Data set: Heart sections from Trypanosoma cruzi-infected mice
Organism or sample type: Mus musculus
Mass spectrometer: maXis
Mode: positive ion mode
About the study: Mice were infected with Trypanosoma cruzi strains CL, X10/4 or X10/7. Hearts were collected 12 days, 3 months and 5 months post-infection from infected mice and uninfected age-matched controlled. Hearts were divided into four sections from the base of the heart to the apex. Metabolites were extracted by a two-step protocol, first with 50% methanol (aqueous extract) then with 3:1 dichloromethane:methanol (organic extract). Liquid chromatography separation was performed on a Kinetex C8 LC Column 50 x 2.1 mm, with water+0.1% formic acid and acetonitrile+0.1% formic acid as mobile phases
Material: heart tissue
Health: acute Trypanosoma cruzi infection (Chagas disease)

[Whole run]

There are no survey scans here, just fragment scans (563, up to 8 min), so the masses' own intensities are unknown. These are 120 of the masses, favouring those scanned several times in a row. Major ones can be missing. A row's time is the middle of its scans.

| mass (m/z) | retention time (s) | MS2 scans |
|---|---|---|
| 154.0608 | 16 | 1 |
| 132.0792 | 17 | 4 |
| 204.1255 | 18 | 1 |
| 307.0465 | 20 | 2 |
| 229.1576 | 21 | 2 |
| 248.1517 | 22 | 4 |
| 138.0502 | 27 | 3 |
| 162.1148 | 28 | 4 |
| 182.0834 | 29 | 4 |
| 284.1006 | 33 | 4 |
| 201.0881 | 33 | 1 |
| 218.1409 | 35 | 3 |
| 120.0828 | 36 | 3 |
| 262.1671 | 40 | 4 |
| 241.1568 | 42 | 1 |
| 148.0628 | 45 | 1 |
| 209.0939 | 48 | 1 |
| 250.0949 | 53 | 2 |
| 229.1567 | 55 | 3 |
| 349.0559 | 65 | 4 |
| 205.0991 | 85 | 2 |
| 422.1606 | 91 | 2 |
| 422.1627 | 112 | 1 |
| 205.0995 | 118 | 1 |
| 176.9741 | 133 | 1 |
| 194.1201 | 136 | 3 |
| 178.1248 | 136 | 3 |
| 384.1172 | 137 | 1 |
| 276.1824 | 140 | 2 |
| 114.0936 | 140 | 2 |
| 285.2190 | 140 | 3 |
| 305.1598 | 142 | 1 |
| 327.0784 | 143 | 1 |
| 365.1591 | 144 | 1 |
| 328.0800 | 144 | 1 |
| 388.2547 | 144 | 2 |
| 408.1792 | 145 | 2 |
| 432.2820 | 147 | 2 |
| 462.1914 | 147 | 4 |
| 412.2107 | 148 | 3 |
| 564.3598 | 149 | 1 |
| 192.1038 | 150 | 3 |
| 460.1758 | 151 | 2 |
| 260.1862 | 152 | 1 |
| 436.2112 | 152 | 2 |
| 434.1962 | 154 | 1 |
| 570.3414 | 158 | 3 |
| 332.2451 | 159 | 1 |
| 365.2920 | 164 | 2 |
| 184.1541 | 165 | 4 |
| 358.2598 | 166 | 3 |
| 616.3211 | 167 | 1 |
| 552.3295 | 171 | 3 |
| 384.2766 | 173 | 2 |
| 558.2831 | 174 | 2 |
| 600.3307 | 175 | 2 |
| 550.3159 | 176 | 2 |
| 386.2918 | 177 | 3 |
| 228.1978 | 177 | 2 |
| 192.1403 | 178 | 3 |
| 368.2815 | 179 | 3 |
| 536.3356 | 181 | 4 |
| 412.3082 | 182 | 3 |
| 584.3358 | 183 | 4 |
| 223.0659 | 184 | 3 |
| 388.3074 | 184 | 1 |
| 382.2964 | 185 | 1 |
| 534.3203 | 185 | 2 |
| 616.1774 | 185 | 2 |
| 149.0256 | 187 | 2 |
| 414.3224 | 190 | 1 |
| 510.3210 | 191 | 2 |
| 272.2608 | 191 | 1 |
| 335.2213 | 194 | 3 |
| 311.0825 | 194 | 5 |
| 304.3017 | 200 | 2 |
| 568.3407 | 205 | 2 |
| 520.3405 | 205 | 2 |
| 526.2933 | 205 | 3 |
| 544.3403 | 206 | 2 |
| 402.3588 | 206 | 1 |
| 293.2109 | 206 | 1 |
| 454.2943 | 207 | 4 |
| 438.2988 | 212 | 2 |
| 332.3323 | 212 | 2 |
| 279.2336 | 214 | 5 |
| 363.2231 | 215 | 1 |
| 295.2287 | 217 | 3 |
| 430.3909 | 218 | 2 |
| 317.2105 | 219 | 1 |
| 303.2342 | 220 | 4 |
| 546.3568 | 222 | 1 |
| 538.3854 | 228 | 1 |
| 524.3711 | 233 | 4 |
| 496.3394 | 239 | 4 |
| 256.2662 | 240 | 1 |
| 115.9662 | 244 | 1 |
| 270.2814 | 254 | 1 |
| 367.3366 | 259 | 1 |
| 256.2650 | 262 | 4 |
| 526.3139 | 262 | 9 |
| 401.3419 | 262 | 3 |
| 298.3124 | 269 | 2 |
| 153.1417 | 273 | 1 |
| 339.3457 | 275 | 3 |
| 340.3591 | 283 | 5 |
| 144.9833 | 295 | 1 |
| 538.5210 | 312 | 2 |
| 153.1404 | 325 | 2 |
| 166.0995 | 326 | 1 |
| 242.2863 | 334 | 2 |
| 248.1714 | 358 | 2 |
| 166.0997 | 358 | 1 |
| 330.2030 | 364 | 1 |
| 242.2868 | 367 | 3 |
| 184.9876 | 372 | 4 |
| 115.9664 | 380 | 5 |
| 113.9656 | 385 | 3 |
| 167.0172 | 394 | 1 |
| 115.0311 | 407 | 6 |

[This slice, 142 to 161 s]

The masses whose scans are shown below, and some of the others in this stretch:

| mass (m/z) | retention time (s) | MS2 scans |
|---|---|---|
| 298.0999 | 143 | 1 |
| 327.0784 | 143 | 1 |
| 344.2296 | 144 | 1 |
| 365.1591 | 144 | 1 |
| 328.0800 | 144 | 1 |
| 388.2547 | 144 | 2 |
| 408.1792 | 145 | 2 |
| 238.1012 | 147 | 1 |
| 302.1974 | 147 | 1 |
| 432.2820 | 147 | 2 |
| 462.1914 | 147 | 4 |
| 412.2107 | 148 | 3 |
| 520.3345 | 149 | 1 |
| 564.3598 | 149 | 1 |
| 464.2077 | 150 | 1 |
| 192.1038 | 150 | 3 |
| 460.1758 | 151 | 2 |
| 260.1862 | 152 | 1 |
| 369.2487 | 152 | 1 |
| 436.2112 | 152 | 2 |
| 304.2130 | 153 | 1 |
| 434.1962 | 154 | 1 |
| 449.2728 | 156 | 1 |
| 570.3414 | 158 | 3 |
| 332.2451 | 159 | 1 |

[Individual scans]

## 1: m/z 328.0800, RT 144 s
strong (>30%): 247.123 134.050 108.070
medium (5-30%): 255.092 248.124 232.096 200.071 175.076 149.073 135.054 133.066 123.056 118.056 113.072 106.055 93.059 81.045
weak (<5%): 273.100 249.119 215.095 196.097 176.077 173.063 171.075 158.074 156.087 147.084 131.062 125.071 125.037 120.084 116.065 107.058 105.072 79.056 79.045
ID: Small ions: 113.072 C5H9N2O+, 81.045 C4H5N2+.

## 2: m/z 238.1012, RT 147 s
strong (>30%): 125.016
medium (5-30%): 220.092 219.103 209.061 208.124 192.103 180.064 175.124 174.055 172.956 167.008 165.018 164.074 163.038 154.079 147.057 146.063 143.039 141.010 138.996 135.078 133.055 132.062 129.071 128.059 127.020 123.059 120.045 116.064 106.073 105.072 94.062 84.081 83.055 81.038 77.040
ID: [M+H]+ of C13H16ClNO; best candidate, uncertain: Ketamine, CNC1(c2ccccc2Cl)CCCCC1=O.

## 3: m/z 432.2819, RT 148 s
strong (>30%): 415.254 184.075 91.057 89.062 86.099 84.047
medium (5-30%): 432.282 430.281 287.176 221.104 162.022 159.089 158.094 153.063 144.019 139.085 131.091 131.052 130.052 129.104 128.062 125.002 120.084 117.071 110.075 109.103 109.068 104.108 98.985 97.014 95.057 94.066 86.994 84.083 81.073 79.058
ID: Neutral losses: NH3 to 415.254. Small ions: 117.071 C9H9+, 104.108 C5H14NO+, 94.066 C6H8N+.

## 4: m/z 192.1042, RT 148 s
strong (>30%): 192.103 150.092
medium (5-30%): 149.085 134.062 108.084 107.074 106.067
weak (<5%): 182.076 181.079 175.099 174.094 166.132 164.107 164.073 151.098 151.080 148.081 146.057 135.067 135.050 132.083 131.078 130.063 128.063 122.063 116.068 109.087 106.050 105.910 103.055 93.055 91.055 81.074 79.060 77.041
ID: Neutral losses: C2H2O to 150.092.

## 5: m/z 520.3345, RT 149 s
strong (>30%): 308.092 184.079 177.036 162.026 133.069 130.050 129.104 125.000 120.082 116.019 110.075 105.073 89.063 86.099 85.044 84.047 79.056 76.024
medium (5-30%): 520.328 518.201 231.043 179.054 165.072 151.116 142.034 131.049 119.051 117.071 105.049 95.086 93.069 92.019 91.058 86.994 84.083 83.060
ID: Ion formula probably C22H50NO12+. A better scan would help confirm this. Much of the strong signal is not assigned to this ion.

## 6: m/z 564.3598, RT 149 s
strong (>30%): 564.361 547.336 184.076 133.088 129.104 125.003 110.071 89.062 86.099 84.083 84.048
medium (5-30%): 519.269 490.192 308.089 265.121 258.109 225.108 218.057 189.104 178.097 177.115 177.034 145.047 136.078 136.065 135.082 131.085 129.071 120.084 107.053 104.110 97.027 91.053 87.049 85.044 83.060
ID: Neutral losses: NH3 to 547.336. Small ions: 129.071 C10H9+.

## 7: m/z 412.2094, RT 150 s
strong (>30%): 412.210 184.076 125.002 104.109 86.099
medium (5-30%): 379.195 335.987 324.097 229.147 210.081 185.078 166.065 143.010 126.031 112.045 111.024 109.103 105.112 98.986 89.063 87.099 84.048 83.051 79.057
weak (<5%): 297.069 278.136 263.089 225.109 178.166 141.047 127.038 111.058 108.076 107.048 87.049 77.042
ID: C17H35NO8P+; most likely C17H34NO8P as [M+H]+. No structure assigned. A better scan would help confirm this.
Peaks: 412.210: C17H35NO8P+ (precursor); 263.089: C7H20O8P+; 184.076: C12H10NO+; 143.010: C2H8O5P+; 127.038: C6H7O3+; 126.031: C2H9NO3P+; 107.048: C7H7O+

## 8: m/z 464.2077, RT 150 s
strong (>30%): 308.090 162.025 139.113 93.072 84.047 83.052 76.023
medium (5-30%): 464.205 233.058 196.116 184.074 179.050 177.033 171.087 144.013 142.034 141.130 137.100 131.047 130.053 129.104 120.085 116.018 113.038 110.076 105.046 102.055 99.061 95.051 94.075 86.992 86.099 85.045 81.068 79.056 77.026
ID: Composition C19H34N3O8S+; not identified further. A better scan would help confirm this.
Peaks: 464.205: C19H34N3O8S+ (precursor); 308.090: C10H18N3O6S+; 139.113: C9H15O+; 129.104: C6H13N2O+; 120.085: C5H14NS+; 116.018: C4H6NOS+; 113.038: C9H5+; 105.046: C6H5N2+; 102.055: C4H8NO2+; 93.072: C7H9+; 86.992: C3H3OS+; 79.056: C6H7+; 76.023: C2H6NS+

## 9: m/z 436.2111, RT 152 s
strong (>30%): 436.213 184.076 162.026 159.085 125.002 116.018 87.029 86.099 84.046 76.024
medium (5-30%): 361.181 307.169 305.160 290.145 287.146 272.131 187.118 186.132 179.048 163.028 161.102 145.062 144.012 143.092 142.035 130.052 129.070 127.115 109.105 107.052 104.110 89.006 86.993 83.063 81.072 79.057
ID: Neutral losses: C2H5NO2 to 361.181, C5H7NO3 to 307.169.

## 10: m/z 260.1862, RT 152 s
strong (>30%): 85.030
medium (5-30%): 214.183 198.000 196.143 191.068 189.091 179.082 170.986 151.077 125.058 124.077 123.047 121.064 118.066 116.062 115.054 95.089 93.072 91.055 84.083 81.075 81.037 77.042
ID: Ion formula probably C13H26NO4+.
Peaks: 124.077: C7H10NO+; 121.064: C8H9O+; 118.066: C8H8N+; 115.054: C9H7+; 91.055: C7H7+; 85.030: C4H5O2+

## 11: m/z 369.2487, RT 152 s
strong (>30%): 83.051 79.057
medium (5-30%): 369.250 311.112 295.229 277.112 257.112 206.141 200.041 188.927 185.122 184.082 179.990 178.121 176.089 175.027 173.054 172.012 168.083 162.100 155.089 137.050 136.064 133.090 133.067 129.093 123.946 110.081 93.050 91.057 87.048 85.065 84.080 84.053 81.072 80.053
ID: Small ions: 173.054 C6H9N2O4+, 129.093 C7H13O2+, 84.080 C5H10N+. Commonly read as 84.080 (lysine or pipecolate immonium), though other structures fit.

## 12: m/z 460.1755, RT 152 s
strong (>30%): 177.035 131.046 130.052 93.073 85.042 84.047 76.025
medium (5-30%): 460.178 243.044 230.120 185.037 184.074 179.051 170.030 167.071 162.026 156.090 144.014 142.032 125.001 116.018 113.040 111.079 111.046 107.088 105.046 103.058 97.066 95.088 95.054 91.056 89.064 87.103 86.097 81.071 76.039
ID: Ion formula probably C19H30N3O8S+.
Possible structures for C19H29N3O8S [M+H]+ (probability): 0.10 CCC=CC=CC(CC(=O)O)SCC(NC(=O)CCC(N)C(=O)O)C(=O)NCC(=O)O (in silico); 0.90 none of these
Peaks: 460.178: C19H30N3O8S+ (precursor); 230.120: C11H20NO2S+; 170.030: C3H8NO7+; 167.071: C9H11O3+; 142.032: C6H8NOS+; 131.046: C4H7N2O3+; 116.018: C4H6NOS+; 113.040: C6H9S+; 105.046: C6H5N2+; 103.058: C5H11S+; 97.066: C6H9O+; 86.097: C5H12N+; 81.071: C6H9+; 76.039: C2H6NO2+

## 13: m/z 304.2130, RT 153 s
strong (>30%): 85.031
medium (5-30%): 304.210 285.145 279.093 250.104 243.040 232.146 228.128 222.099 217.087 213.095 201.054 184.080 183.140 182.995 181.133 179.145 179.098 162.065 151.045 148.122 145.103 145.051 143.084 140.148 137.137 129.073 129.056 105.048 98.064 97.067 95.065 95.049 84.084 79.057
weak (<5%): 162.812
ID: Composition C15H30NO5+; not identified further. A better scan would help confirm this. Much of the strong signal is not assigned to this ion.

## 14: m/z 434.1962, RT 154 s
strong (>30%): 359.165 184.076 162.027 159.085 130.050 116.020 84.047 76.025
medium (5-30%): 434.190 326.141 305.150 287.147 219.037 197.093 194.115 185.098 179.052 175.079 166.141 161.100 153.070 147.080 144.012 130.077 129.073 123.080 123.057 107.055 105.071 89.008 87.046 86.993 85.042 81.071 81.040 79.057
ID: Neutral losses: C2H5NO2 to 359.165. Small ions: 81.071 C6H9+.

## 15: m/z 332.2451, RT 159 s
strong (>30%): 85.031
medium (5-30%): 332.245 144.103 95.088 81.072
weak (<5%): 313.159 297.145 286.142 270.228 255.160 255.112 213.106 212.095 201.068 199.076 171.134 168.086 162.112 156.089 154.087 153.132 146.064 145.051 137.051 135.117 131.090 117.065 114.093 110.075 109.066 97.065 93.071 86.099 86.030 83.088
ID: Ion formula probably C17H34NO5+. A better scan would help confirm this. Much of the strong signal is not assigned to this ion.

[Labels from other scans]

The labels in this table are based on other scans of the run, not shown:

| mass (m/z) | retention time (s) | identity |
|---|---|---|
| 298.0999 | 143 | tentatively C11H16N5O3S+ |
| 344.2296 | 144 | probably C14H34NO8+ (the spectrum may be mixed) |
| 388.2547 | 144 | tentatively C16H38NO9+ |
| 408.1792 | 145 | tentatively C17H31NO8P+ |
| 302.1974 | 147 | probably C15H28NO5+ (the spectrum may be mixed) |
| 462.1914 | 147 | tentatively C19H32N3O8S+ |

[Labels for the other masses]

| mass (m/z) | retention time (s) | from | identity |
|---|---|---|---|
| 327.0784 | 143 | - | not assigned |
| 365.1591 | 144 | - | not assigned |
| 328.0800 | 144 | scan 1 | not assigned |
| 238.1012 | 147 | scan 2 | tentatively Ketamine, C13H16ClNO [M+H]+ |
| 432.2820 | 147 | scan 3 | not assigned |
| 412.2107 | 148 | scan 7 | probably C17H34NO8P [M+H]+ |
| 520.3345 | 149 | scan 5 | tentatively C22H50NO12+ (the spectrum may be mixed) |
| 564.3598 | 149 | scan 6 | not assigned |
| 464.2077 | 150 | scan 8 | probably C19H34N3O8S+ |
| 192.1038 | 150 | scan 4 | not assigned |
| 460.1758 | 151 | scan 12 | tentatively C19H30N3O8S+ |
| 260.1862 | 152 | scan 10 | tentatively C13H26NO4+ |
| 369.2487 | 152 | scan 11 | not assigned |
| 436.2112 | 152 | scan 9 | not assigned |
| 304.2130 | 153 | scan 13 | probably C15H30NO5+ (the spectrum may be mixed) |
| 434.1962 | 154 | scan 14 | not assigned |
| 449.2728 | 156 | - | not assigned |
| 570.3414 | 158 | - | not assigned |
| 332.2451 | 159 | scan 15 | tentatively C17H34NO5+ (the spectrum may be mixed) |